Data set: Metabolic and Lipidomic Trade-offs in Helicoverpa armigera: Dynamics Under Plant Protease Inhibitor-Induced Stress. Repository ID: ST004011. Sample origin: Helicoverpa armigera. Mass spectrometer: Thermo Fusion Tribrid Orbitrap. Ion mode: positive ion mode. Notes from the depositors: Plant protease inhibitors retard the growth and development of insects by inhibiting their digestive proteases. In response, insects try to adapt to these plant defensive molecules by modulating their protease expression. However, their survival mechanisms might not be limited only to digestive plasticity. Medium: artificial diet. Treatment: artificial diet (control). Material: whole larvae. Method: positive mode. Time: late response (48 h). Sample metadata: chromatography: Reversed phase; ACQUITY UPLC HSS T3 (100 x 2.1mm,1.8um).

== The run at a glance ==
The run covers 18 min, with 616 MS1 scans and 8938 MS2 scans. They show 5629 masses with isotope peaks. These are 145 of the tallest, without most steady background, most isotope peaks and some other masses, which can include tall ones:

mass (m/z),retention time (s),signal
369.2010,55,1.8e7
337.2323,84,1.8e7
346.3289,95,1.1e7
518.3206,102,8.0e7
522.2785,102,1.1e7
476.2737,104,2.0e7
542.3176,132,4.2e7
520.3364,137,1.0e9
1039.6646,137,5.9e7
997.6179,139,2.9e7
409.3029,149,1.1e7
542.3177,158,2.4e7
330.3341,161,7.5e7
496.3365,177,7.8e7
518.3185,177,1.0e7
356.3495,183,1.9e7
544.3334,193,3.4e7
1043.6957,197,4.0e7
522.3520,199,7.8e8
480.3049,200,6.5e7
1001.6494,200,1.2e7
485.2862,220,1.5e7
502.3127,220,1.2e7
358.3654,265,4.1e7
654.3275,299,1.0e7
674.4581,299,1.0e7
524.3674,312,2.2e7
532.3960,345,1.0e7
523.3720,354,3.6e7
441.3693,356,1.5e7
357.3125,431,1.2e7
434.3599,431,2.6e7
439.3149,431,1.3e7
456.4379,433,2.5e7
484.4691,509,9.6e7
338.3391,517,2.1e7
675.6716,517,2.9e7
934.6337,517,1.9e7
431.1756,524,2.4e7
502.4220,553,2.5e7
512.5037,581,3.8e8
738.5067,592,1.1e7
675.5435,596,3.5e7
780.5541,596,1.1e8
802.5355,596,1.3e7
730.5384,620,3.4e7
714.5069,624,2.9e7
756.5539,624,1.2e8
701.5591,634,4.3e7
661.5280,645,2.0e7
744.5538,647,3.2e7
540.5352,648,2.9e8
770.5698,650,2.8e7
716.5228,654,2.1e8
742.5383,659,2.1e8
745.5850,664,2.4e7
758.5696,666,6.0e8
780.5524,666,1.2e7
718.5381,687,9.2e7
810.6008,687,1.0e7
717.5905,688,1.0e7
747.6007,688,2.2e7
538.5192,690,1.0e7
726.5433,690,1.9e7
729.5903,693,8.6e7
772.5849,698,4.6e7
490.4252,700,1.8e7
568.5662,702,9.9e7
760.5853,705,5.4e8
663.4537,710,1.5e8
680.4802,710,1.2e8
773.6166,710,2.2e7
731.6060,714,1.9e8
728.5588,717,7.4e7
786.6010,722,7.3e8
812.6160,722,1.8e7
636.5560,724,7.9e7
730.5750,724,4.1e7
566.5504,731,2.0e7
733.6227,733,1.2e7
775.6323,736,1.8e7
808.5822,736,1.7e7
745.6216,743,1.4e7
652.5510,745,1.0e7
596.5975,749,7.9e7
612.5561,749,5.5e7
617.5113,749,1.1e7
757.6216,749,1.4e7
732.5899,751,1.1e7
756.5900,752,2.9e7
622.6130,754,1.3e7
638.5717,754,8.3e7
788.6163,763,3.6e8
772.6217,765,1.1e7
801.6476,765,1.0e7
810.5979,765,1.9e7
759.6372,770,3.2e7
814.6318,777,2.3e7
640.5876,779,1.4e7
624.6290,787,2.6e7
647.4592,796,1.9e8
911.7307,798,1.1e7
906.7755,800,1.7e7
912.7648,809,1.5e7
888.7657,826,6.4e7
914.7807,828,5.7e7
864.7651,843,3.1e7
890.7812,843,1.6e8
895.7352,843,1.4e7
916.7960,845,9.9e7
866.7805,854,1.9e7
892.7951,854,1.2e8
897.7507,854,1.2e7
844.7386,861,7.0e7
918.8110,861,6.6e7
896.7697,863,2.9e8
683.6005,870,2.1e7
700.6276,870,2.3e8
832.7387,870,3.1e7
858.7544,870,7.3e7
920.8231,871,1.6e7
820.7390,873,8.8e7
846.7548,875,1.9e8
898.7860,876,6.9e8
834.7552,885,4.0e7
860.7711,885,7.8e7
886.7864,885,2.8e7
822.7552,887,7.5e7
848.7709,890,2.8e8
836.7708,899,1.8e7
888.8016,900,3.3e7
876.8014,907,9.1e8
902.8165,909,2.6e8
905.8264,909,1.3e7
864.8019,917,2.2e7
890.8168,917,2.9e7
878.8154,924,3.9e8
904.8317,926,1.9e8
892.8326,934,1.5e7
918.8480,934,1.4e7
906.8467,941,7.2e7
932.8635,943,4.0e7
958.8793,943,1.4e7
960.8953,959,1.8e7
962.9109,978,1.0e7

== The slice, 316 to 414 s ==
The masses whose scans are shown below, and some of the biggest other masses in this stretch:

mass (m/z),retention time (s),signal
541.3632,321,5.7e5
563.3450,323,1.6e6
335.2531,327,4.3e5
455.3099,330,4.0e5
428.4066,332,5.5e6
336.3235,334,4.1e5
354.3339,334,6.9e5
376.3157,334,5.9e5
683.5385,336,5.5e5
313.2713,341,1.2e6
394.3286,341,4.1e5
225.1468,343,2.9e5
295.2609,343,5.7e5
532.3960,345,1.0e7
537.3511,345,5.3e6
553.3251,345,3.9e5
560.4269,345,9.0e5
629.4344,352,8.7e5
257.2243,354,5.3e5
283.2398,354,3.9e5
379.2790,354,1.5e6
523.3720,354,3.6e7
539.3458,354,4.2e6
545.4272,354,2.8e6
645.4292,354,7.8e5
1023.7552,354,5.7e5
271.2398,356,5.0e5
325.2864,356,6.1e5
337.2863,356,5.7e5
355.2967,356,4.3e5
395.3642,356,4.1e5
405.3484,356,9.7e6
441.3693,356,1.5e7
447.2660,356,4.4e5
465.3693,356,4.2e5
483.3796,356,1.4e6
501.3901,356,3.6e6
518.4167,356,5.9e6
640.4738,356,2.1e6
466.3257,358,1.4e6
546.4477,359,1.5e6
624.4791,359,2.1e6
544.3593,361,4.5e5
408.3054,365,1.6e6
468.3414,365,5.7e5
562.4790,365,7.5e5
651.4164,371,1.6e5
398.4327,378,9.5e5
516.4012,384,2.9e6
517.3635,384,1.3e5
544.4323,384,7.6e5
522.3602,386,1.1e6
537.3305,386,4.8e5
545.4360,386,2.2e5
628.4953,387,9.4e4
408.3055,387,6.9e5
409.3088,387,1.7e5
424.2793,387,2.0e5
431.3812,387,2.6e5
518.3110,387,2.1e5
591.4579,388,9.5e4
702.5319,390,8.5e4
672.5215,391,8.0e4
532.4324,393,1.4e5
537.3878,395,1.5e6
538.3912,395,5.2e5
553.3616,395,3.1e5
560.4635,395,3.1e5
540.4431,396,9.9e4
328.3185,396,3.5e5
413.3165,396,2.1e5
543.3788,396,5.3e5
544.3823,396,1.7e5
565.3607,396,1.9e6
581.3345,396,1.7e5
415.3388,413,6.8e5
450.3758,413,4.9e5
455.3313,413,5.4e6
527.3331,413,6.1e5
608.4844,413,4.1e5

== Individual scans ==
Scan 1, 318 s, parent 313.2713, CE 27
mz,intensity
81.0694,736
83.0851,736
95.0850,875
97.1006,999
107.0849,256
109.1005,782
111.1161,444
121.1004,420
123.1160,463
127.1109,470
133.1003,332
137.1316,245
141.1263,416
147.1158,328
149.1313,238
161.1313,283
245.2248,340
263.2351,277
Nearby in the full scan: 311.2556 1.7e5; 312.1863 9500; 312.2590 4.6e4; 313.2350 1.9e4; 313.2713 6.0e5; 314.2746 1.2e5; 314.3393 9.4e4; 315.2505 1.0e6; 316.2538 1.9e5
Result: Composition C19H37O3+; not identified further. (p = 0.99).
Peak assignments: 81.0694 = C6H9+ | 83.0851 = C6H11+ | 95.0850 = C7H11+ | 97.1006 = C7H13+ | 107.0849 = C8H11+ | 109.1005 = C8H13+ | 111.1161 = C8H15+ | 121.1004 = C9H13+ | 123.1160 = C9H15+ (C10H22O3 lost) | 127.1109 = C8H15O+ (C11H22O2 lost) | 133.1003 = C10H13+ | 137.1316 = C10H17+ (C9H20O3 lost) | 141.1263 = C9H17O+ (C10H20O2 lost) | 147.1158 = C11H15+ | 149.1313 = C11H17+ | 161.1313 = C12H17+ | 245.2248 = C18H29+ | 263.2351 = C18H31O+
Chance of each structure for C19H36O3 [M+H]+: CCCCCCCCC1OC1CCCCCCCC(=O)OC: 0.14 | not listed: 0.86

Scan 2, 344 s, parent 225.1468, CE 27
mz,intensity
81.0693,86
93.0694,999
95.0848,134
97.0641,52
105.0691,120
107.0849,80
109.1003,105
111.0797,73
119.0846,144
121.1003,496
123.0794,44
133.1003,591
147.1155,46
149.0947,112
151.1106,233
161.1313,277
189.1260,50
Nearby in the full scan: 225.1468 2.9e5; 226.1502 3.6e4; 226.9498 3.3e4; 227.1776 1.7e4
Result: Likely formula C13H20O3 ([M+H]+, ion C13H21O3+). (p = 0.73).
Peak assignments: 81.0693 = C6H9+ (C7H12O3 lost) | 93.0694 = C7H9+ (C6H12O3 lost) | 95.0848 = C7H11+ (C6H10O3 lost) | 97.0641 = C6H9O+ (C7H12O2 lost) | 105.0691 = C8H9+ (C5H12O3 lost) | 107.0849 = C8H11+ (C5H10O3 lost) | 109.1003 = C8H13+ (C5H8O3 lost) | 111.0797 = C7H11O+ (C6H10O2 lost) | 119.0846 = C9H11+ (C4H10O3 lost) | 121.1003 = C9H13+ (C4H8O3 lost) | 123.0794 = C8H11O+ (C5H10O2 lost) | 133.1003 = C10H13+ (C3H8O3 lost) | 147.1155 = C11H15+ (C2H6O3 lost) | 149.0947 = C10H13O+ (C3H8O2 lost) | 151.1106 = C10H15O+ (C3H6O2 lost) | 161.1313 = C12H17+ (CH2O2 + H2O lost) | 189.1260 = C13H17O+ (2 H2O lost)

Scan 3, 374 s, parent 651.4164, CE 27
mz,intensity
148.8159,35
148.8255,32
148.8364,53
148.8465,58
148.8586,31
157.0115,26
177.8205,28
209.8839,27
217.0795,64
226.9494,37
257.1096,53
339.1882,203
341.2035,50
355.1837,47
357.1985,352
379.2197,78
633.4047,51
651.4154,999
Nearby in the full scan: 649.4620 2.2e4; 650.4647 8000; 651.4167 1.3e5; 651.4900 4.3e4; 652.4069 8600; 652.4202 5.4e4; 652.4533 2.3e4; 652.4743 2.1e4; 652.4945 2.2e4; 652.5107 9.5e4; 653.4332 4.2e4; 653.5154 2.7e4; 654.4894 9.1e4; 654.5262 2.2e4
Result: Precursor loses H2O to 633.4047. Formula: undetermined. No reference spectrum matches.

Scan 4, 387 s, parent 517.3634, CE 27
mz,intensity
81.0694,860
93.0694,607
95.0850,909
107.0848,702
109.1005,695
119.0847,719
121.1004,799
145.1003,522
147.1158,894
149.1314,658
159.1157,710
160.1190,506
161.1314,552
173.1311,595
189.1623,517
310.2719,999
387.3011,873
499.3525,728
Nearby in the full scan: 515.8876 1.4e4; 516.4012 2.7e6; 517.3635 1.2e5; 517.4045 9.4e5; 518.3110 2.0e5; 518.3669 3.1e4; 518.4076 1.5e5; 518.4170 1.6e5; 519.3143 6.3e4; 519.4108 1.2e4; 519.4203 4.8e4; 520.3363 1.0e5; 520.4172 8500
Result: Precursor loses H2O to 499.3525. Tentative formulas, best first: C30H49N2O5+ 0.73. If right, neutral C30H48N2O5, [M+H]+. Assuming C30H49N2O5+: fragment formulas: 499.3525 C30H47N2O4+, 310.2719 C19H36NO2+, 189.1623 C14H21+, 173.1311 C13H17+, 161.1314 C12H17+, 159.1157 C12H15+, 149.1314 C11H17+, 147.1158 C11H15+, 145.1003 C11H13+, 121.1004 C9H13+, 119.0847 C9H11+, 109.1005 C8H13+, 107.0848 C8H11+, 95.0850 C7H11+, 93.0694 C7H9+, 81.0694 C6H9+. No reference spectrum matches. The spectrum may be mixed.

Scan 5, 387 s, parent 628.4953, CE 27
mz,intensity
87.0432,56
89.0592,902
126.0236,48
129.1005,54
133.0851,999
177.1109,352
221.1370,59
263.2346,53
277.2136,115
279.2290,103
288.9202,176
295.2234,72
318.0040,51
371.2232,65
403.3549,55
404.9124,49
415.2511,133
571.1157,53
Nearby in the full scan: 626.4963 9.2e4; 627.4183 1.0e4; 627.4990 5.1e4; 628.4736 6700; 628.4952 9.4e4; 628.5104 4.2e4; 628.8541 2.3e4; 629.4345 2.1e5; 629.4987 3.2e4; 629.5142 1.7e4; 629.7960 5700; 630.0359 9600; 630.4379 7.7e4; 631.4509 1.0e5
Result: [M+NH4]+ of C32H66O10; a weak lead is CCCCCCCCCCCCCCOCCOCCOCCOCCOCCOCCOCCOCCOCCO or something close to it. (p = 0.63). Likely class: Organooxygen compounds.
Peak assignments: 87.0432 = C4H7O2+ | 89.0592 = C4H9O2+ | 133.0851 = C6H13O3+ | 177.1109 = C8H17O4+ | 221.1370 = C10H21O5+ | 263.2346 = C18H31O+ | 277.2136 = C18H29O2+ | 279.2290 = C18H31O2+ | 295.2234 = C18H31O3+ | 371.2232 = C16H35O9+ | 415.2511 = C18H39O10+

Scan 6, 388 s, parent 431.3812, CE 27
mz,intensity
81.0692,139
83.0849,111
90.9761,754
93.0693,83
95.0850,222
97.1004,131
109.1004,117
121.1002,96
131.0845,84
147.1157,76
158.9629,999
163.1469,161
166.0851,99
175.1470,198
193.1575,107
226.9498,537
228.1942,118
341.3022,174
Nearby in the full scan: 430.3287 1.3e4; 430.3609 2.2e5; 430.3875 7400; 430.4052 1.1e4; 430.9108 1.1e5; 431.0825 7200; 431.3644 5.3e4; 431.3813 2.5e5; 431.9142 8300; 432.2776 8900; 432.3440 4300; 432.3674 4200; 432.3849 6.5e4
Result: Fragments with one fitting formula: 163.1469 C12H19+, 147.1157 C11H15+, 131.0845 C10H11+, 121.1002 C9H13+, 109.1004 C8H13+, 97.1004 C7H13+, 95.0850 C7H11+, 93.0693 C7H9+, 83.0849 C6H11+, 81.0692 C6H9+. Formula: undetermined. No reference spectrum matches.

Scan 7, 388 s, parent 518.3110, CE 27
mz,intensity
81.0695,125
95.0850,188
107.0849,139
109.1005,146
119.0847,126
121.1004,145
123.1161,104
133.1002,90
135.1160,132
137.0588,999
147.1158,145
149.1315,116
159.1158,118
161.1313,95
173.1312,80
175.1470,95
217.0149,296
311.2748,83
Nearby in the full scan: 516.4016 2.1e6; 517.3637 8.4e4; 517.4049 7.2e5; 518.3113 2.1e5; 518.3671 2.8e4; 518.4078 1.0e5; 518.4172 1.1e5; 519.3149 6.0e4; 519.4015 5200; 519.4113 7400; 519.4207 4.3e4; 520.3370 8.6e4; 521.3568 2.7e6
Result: Tentative composition C26H48NO7S+. (p = 0.69) The spectrum may be mixed.
Peak assignments: 81.0695 = C6H9+ | 95.0850 = C7H11+ | 107.0849 = C8H11+ | 109.1005 = C8H13+ | 119.0847 = C9H11+ | 121.1004 = C9H13+ | 123.1161 = C9H15+ | 133.1002 = C10H13+ | 135.1160 = C10H15+ | 137.0588 = C8H9O2+ | 147.1158 = C11H15+ | 149.1315 = C11H17+ | 159.1158 = C12H15+ | 161.1313 = C12H17+ | 173.1312 = C13H17+ | 175.1470 = C13H19+ | 217.0149 = C8H9O5S+ | 311.2748 = C20H39S+

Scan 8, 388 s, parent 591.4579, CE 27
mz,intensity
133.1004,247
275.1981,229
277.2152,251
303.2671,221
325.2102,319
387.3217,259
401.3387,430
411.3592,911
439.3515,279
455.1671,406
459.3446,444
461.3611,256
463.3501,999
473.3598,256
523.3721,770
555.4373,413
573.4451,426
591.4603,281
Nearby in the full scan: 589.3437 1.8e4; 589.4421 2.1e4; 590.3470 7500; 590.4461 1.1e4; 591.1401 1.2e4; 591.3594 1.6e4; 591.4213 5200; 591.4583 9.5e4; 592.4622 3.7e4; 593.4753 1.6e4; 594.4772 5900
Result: Likely formula C36H62O6 ([M+H]+, ion C36H63O6+). A better scan would help confirm this. (p = 0.76).
Peak assignments: 133.1004 = C10H13+ | 275.1981 = C18H27O2+ | 277.2152 = C18H29O2+ | 303.2671 = C21H35O+ | 387.3217 = C26H43O2+ | 401.3387 = C27H45O2+ (C9H18O4 lost) | 411.3592 = C29H47O+ (C7H16O5 lost) | 459.3446 = C29H47O4+ (C7H16O2 lost) | 461.3611 = C29H49O4+ (C7H14O2 lost) | 473.3598 = C30H49O4+ (C6H14O2 lost) | 555.4373 = C36H59O4+ (2 H2O lost) | 573.4451 = C36H61O5+ (H2O lost) | 591.4603 = C36H63O6+ precursor

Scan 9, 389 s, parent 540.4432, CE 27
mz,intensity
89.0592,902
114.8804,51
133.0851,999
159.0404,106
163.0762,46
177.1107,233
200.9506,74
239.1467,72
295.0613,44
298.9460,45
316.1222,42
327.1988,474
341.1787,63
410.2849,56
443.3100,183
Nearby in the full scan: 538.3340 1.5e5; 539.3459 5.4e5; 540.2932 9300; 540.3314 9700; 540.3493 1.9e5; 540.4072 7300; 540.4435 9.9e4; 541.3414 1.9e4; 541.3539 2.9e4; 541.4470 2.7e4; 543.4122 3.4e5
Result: [M+NH4]+ of C28H58O8; a weak lead is CCCCCCCCCCCCCCOCCOCCOCCOCCOCCOCCOCCO or something close to it. (p = 0.58) Likely class: Organooxygen compounds. The spectrum may be mixed.
Peak assignments: 239.1467 = C10H23O6+ | 327.1988 = C14H31O8+

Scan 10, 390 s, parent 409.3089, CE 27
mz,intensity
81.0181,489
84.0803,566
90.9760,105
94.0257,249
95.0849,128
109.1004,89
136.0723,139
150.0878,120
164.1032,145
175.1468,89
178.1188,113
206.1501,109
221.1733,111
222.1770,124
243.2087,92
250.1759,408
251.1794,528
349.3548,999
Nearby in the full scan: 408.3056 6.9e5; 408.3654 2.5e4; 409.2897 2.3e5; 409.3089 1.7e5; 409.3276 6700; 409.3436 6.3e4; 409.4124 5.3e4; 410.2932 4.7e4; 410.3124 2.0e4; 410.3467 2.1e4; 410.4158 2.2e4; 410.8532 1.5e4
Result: Fragments with one fitting formula: 109.1004 C8H13+, 95.0849 C7H11+, 84.0803 C5H10N+. Often a marker: 84.0803 (lysine or pipecolate immonium); isomers are possible. Formula: undetermined. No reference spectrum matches. The spectrum may be mixed.

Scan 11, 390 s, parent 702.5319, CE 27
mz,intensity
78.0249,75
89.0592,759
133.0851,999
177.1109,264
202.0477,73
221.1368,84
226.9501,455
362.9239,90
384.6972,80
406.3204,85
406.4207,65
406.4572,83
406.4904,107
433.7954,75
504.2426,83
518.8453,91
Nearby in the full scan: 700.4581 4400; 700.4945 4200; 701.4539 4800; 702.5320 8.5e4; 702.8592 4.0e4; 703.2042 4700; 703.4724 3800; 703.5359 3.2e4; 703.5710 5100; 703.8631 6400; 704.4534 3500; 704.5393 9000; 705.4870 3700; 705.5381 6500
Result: [M+NH4]+ of C35H72O12; a weak lead is CCCCCCCCCCCCCOCCOCCOCCOCCOCCOCCOCCOCCOCCOCCOCCO or something close to it. (p = 0.50). Likely class: Organooxygen compounds.
Peak assignments: 89.0592 = C4H9O2+ | 133.0851 = C6H13O3+ | 177.1109 = C8H17O4+ | 202.0477 = C11H8NO3+ | 221.1368 = C10H21O5+
Chance of each structure for C35H72O12 [M+NH4]+: CCCCCCCCCCCCCOCCOCCOCCOCCOCCOCCOCCOCCOCCOCCOCCO: 0.45 | not listed: 0.55

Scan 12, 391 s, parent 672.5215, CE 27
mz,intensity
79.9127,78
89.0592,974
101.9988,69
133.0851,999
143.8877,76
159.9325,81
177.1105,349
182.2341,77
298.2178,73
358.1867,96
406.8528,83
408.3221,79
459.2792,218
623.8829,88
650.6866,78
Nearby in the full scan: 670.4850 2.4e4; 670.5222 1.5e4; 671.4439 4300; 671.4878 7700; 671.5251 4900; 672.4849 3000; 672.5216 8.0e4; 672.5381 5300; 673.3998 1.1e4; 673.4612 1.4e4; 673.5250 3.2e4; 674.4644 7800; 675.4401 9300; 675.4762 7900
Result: Likely formula C34H70O11 ([M+NH4]+, ion C34H74NO11+). (p = 0.88). Likely class: Organooxygen compounds.
Peak assignments: 89.0592 = C4H9O2+ | 133.0851 = C6H13O3+ | 177.1105 = C8H17O4+ | 459.2792 = C20H43O11+
Chance of each structure for C34H70O11 [M+NH4]+: CCCCCCCCCCCCCCOCCOCCOCCOCCOCCOCCOCCOCCOCCOCCO: 0.28 | CCCCCCCCCCCCC(C)OCCOCCOCCOCCOCCOCCOCCOCCOCCOCCO (in silico): 0.05 | not listed: 0.67

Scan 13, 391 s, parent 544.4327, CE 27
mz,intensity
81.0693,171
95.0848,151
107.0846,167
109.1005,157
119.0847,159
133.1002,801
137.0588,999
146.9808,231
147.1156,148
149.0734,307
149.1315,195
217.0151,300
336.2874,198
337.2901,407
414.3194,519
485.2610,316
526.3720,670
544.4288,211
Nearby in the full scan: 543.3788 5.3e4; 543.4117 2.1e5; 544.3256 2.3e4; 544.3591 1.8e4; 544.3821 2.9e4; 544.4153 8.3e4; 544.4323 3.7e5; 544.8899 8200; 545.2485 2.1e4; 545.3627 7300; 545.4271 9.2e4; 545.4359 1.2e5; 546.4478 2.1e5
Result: Tentative composition C34H58NO4+. A better scan would help confirm this. (p = 0.69).
Peak assignments: 81.0693 = C6H9+ | 95.0848 = C7H11+ | 107.0846 = C8H11+ | 109.1005 = C8H13+ | 119.0847 = C9H11+ | 133.1002 = C10H13+ | 137.0588 = C8H9O2+ | 147.1156 = C11H15+ | 149.1315 = C11H17+ | 336.2874 = C21H38NO2+ | 544.4288 = C34H58NO4+ precursor
Chance of each structure for C34H54O4 [M+NH4]+: Betulin diacetate, C=C(C)C1CCC2(COC(C)=O)CCC3(C)C(CCC4C5(C)CCC(OC(C)=O)C(C)(C)C5CCC43C)C12: 0.20 | C=C(C)C1CCC2(C)CCC3(C)C(CCC4C5(C)CCC(OC(C)=O)C(C)(COC(C)=O)C5CCC43C)C12: 0.03 | not listed: 0.77

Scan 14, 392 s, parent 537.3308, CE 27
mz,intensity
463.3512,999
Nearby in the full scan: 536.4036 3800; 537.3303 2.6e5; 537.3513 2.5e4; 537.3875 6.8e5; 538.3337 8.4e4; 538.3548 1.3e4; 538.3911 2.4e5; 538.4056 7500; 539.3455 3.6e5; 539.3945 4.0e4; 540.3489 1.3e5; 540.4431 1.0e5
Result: Tentative composition C32H50KO4+. This ion alone may not settle the call. (p = 0.67) The spectrum may be mixed.
Peak assignments: 463.3512 = C32H47O2+

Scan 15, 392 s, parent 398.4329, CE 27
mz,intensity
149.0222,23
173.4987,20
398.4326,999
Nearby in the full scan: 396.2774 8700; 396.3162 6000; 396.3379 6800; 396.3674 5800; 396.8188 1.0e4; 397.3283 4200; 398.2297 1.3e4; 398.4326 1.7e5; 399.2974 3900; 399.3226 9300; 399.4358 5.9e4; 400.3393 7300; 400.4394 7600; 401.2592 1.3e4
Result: Tentative composition C26H56NO+. A better scan would help confirm this.

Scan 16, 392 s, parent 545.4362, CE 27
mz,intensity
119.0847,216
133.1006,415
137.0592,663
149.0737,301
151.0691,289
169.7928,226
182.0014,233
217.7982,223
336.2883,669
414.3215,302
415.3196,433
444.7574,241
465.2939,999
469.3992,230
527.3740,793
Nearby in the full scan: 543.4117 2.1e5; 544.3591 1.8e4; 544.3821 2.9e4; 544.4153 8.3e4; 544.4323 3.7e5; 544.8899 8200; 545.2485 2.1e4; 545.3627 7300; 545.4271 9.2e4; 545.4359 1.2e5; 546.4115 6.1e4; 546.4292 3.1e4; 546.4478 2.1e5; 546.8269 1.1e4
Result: Fragments with one fitting formula: 133.1006 C10H13+, 119.0847 C9H11+. Formula: undetermined. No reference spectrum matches. The spectrum may be mixed.

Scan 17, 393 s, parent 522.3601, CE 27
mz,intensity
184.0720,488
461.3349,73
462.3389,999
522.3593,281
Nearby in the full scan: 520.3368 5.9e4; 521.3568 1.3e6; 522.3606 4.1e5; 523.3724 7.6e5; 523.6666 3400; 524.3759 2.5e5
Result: Composition C26H53NO7P+; not identified further. A better scan would help confirm this.

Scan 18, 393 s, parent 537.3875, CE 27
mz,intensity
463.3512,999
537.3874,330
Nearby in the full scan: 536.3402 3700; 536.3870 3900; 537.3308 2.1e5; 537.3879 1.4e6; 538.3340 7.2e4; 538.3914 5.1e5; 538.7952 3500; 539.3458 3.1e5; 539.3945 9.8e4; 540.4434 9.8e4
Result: Tentative composition C33H54NaO4+. (p = 0.58)

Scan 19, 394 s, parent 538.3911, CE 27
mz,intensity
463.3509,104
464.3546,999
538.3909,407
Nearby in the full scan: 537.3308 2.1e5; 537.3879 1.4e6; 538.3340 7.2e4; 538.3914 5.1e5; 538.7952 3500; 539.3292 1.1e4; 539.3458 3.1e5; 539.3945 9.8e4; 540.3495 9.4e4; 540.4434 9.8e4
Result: Tentative composition C32H53NNaO4+. This ion alone may not settle the call.

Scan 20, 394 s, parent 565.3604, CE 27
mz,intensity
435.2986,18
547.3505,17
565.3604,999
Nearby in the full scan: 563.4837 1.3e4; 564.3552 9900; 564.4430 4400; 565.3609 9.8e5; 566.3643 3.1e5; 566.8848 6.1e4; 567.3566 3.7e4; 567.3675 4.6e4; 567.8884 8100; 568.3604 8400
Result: Likely formula C29H54N2O5S ([M+Na]+, ion C29H54N2NaO5S+). (p = 0.86). Likely class: Fatty Acyls. This ion alone may not settle the call.
Peak assignments: 547.3505 = C29H52N2NaO4S+ (H2O lost) | 565.3604 = C29H54N2NaO5S+ precursor

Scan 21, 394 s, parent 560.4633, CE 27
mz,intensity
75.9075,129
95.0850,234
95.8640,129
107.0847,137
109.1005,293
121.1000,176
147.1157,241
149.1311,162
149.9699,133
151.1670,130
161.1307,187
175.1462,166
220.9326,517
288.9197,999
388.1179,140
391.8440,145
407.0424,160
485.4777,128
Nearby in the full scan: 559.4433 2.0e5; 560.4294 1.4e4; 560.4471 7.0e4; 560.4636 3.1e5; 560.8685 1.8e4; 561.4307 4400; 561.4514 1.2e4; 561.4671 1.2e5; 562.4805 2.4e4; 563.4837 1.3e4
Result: Fragments with one fitting formula: 147.1157 C11H15+, 109.1005 C8H13+, 107.0847 C8H11+, 95.0850 C7H11+. Formula: undetermined. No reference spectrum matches.

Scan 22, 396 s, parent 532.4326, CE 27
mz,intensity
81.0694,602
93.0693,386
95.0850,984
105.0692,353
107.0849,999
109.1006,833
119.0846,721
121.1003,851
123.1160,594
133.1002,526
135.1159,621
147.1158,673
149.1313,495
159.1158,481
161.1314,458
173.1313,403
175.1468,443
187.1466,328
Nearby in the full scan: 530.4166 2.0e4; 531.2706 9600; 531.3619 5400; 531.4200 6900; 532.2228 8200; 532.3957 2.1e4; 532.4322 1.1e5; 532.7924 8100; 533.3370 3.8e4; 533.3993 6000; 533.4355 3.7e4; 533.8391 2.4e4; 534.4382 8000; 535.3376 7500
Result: Comes out with scan 18, and together they fit one molecule, C33H54O4, as [M+Na]+ there and [M+NH4]+ here. That would make the ion C33H58NO4+.
Peak assignments: 81.0694 = C6H9+ | 93.0693 = C7H9+ | 95.0850 = C7H11+ | 105.0692 = C8H9+ | 107.0849 = C8H11+ | 109.1006 = C8H13+ | 119.0846 = C9H11+ | 121.1003 = C9H13+ | 123.1160 = C9H15+ | 133.1002 = C10H13+ | 135.1159 = C10H15+ | 147.1158 = C11H15+ | 149.1313 = C11H17+ | 159.1158 = C12H15+ | 161.1314 = C12H17+ | 173.1313 = C13H17+ | 175.1468 = C13H19+ | 187.1466 = C14H19+

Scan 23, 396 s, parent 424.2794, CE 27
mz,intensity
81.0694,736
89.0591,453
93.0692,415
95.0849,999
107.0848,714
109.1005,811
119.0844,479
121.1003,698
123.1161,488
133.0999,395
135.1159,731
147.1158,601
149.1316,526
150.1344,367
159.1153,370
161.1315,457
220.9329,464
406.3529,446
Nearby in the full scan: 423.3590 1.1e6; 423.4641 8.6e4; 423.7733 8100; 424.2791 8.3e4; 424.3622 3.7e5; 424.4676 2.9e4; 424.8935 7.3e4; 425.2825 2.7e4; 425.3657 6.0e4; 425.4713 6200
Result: Fragments with one fitting formula: 161.1315 C12H17+, 149.1316 C11H17+, 147.1158 C11H15+, 135.1159 C10H15+, 123.1161 C9H15+, 121.1003 C9H13+, 109.1005 C8H13+, 107.0848 C8H11+, 95.0849 C7H11+, 93.0692 C7H9+, 89.0591 C4H9O2+, 81.0694 C6H9+. Often a marker: 89.0591 (polyethylene glycol unit); isomers are possible. Tentative formulas, best first: C22H38N3O5+ 0.16. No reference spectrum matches. The spectrum may be mixed.

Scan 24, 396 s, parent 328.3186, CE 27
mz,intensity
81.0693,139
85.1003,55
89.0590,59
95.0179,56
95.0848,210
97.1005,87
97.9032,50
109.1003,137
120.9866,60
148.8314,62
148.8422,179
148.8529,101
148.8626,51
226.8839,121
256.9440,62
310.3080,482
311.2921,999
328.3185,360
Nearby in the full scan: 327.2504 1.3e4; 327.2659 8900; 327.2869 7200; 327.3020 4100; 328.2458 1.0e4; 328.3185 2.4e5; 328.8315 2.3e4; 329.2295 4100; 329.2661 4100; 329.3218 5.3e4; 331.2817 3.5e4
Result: [M+H]+ of C20H41NO2; a weak lead is NAE 18:0, CCCCCCCCCCCCCCCCCC(=O)NCCO or something close to it. (p = 0.58).
Peak assignments: 81.0693 = C6H9+ | 85.1003 = C6H13+ | 95.0848 = C7H11+ | 97.1005 = C7H13+ | 109.1003 = C8H13+ | 310.3080 = C20H40NO+ (H2O lost) | 311.2921 = C20H39O2+ (NH3 lost) | 328.3185 = C20H42NO2+ precursor
Chance of each structure for C20H41NO2 [M+H]+: NAE 18:0, CCCCCCCCCCCCCCCCCC(=O)NCCO: 0.34 | not listed: 0.66

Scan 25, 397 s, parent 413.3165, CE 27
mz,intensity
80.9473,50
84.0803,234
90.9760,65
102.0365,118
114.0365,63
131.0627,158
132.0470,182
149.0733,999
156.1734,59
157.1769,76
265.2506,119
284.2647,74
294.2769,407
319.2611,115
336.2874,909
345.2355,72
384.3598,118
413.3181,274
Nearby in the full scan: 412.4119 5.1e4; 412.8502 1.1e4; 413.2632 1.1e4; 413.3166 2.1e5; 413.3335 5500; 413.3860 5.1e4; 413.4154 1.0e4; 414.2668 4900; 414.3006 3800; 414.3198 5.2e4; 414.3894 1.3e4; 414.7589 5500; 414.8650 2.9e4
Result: Likely formula C23H44N2O2S ([M+H]+, ion C23H45N2O2S+). A better scan would help confirm this. (p = 0.82).
Peak assignments: 84.0803 = C5H10N+ | 102.0365 = C4H8NS+ | 114.0365 = C5H8NS+ | 131.0627 = C5H11N2S+ | 132.0470 = C5H10NOS+ | 149.0733 = C5H13N2OS+ | 156.1734 = C10H22N+ | 265.2506 = C18H33O+ (C5H12N2OS lost) | 294.2769 = C19H36NO+ (C4H9NOS lost) | 319.2611 = C21H35O2+ | 336.2874 = C21H38NO2+ (C2H7NS lost) | 413.3181 = C23H45N2O2S+ precursor
Chance of each structure for C23H44N2O2S [M+H]+: CCCCCCCCC=CCCCCCCCC(=O)NCCC(=O)NCCS (in silico): 0.15 | not listed: 0.85

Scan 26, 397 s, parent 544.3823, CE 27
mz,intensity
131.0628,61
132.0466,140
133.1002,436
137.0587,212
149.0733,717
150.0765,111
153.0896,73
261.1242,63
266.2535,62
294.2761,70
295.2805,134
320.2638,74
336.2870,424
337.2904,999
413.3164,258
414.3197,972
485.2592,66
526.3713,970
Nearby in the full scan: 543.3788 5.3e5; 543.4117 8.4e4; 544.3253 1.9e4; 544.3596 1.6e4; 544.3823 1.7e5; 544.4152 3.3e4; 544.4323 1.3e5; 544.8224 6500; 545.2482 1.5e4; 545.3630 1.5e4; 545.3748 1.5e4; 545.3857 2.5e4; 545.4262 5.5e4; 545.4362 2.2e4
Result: Likely formula C29H54N2O5S ([M+H]+, ion C29H55N2O5S+). (p = 0.87) Likely class: Fatty Acyls. What was isolated is the M+1 isotope of that ion. The spectrum may be mixed.

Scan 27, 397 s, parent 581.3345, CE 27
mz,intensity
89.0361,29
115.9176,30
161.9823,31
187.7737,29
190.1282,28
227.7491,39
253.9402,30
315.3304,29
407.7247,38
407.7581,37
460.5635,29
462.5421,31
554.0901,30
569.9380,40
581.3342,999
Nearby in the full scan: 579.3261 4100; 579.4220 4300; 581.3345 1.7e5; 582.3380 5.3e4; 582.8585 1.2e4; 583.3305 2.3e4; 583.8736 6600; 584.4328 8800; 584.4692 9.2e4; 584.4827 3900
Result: Appears at about the same time as scan 20, and the two masses fit one molecule, C29H54N2O5S, as [M+Na]+ there and [M+K]+ here. That would make the ion C29H54KN2O5S+.

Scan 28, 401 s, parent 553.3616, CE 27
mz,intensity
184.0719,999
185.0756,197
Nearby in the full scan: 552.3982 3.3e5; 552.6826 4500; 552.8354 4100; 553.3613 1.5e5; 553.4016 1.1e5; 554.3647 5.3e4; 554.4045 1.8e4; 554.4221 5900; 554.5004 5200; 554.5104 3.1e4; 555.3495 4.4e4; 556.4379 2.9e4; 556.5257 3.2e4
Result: Elutes with scan 22, and together they fit one molecule, C33H54O4, as [M+NH4]+ there and [M+K]+ here. Without that clue: Tentative formulas, best first: C26H54N2O8P+ 0.20. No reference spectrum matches.

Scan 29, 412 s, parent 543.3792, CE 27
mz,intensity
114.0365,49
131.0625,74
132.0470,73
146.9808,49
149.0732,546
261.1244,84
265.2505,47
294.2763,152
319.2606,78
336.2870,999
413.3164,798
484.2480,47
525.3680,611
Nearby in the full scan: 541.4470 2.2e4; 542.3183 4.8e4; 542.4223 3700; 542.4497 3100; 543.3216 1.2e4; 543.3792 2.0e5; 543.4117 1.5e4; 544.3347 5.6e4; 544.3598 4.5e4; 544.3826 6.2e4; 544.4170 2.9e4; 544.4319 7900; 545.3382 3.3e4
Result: This mass peaks at the same time as that of scan 20, and together they fit one molecule, C29H54N2O5S, as [M+Na]+ there and [M+H]+ here. That would make the ion C29H55N2O5S+.
Peak assignments: 114.0365 = C5H8NS+ | 131.0625 = C5H11N2S+ | 132.0470 = C5H10NOS+ | 149.0732 = C5H13N2OS+ | 265.2505 = C18H33O+ | 294.2763 = C19H36NO+ | 319.2606 = C21H35O2+ | 336.2870 = C21H38NO2+ | 525.3680 = C29H53N2O4S+ (H2O lost)
Chance of each structure for C29H54N2O5S [M+H]+: CCCCCCCCC=CCCCCCCCC(=O)SCCNC(=O)CCNC(=O)C(O)C(C)(C)CO (in silico): 0.17 | not listed: 0.83

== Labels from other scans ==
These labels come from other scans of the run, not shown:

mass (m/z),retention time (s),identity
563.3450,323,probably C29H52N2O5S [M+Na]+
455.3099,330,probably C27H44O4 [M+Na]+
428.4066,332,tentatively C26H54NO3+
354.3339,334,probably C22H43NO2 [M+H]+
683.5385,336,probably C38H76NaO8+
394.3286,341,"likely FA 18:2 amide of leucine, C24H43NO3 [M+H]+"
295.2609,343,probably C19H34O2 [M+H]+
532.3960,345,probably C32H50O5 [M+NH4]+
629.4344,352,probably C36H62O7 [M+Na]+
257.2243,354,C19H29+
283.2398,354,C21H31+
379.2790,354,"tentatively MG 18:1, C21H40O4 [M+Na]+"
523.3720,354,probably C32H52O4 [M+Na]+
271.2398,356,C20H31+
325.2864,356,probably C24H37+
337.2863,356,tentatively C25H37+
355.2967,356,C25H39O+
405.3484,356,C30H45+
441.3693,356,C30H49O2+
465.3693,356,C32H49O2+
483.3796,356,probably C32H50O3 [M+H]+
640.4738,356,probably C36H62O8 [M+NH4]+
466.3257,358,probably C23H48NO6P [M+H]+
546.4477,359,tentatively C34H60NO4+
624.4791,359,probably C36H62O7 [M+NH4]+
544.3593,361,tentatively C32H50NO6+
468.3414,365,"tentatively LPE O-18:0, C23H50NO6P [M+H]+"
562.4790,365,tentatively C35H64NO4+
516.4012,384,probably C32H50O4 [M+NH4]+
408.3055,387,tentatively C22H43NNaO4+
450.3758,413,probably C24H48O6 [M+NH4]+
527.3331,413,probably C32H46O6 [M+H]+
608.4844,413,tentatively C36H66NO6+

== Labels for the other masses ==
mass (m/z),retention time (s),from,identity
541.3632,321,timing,probably [M+H]+ of the molecule that gives 563.3450 (C29H52N2O5S)
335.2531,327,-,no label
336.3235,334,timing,probably [M+H-H2O]+ of the molecule that gives 354.3339 (C22H43NO2)
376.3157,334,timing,probably [M+Na]+ of the molecule that gives 354.3339 (C22H43NO2)
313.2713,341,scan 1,C19H37O3+
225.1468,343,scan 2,probably C13H20O3 [M+H]+
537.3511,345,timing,probably [M+Na]+ of the molecule that gives 532.3960 (C32H50O5)
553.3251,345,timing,probably [M+K]+ of the molecule that gives 532.3960 (C32H50O5)
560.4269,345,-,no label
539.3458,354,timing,probably [M+K]+ of the molecule that gives 523.3720 (C32H52O4)
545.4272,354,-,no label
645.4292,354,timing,probably [M+Na]+ of the molecule that gives 640.4738 (C36H62O8)
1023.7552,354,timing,probably [2M+Na]+ of the molecule that gives 523.3720 (C32H52O4)
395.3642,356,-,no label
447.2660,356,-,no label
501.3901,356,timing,probably [M+H]+ of the molecule that gives 523.3720 (C32H52O4)
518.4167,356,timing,probably [M+NH4]+ of the molecule that gives 523.3720 (C32H52O4)
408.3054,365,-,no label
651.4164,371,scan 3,no label
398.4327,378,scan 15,tentatively C26H56NO+
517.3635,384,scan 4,no label
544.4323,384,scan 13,tentatively C34H58NO4+
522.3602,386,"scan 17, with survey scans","probably an isotope peak of 521.3566, and not the ion that its scan alone suggests"
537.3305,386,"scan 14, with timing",probably [M+K]+ of the molecule that gives 516.4012 (C32H50O4)
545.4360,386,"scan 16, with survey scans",probably an isotope peak of 544.4323
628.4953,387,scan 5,"tentatively CCCCCCCCCCCCCCOCCOCCOCCOCCOCCOCCOCCOCCOCCO or an isomer, C32H66O10 [M+NH4]+, usually a lab contaminant"
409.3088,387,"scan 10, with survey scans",probably an isotope peak of 408.3055
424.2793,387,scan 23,no label
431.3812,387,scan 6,no label
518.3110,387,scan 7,tentatively C26H48NO7S+ (the spectrum may be mixed)
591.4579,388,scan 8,probably C36H62O6 [M+H]+
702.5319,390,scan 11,"tentatively CCCCCCCCCCCCCOCCOCCOCCOCCOCCOCCOCCOCCOCCOCCOCCO or an isomer, C35H72O12 [M+NH4]+, usually a lab contaminant"
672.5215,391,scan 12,probably C34H70O11 [M+NH4]+
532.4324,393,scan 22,probably C33H54O4 [M+NH4]+
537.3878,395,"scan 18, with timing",probably [M+Na]+ of the molecule that gives 532.4324 (C33H54O4)
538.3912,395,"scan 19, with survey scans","probably an isotope peak of 537.3878, and not the ion that its scan alone suggests"
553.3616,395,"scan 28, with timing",probably [M+K]+ of the molecule that gives 532.4324 (C33H54O4)
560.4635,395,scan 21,no label
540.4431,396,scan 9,"tentatively CCCCCCCCCCCCCCOCCOCCOCCOCCOCCOCCOCCO or an isomer, C28H58O8 [M+NH4]+ (the spectrum may be mixed), usually a lab contaminant"
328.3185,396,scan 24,"tentatively NAE 18:0 or an isomer, C20H41NO2 [M+H]+"
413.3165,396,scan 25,probably C23H44N2O2S [M+H]+
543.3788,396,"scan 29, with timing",probably [M+H]+ of the molecule that gives 565.3607 (C29H54N2O5S)
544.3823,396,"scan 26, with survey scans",probably an isotope peak of 543.3788
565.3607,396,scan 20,probably C29H54N2O5S [M+Na]+
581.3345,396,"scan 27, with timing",probably [M+K]+ of the molecule that gives 565.3607 (C29H54N2O5S)
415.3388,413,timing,probably [M+H-H2O]+ of the molecule that gives 450.3758 (C24H48O6)
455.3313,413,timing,probably [M+Na]+ of the molecule that gives 450.3758 (C24H48O6)

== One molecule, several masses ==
- At 323 s, 2 masses probably come from one molecule, C29H52N2O5S: 563.3450 [M+Na]+ and 541.3632 [M+H]+.
- At 334 s, 3 masses probably come from one molecule, C22H43NO2: 354.3339 [M+H]+, 376.3157 [M+Na]+ and 336.3235 [M+H-H2O]+.
- At 345 s, 3 masses probably come from one molecule, C32H50O5: 532.3960 [M+NH4]+, 537.3511 [M+Na]+ and 553.3251 [M+K]+.
- At 354 s, 5 masses probably come from one molecule, C32H52O4: 523.3720 [M+Na]+, 501.3901 [M+H]+, 518.4167 [M+NH4]+, 539.3458 [M+K]+ and 1023.7552 [2M+Na]+.
- At 356 s, 2 masses probably come from one molecule, C36H62O8: 640.4738 [M+NH4]+ and 645.4292 [M+Na]+.
- At 384 s, 2 masses probably come from one molecule, C32H50O4: 516.4012 [M+NH4]+ and 537.3305 [M+K]+.
- At 393 s, 3 masses probably come from one molecule, C33H54O4: 532.4324 [M+NH4]+, 537.3878 [M+Na]+ and 553.3616 [M+K]+.
- At 396 s, 3 masses probably come from one molecule, C29H54N2O5S: 565.3607 [M+Na]+, 543.3788 [M+H]+ and 581.3345 [M+K]+.
- At 413 s, 3 masses probably come from one molecule, C24H48O6: 450.3758 [M+NH4]+, 455.3313 [M+Na]+ and 415.3388 [M+H-H2O]+.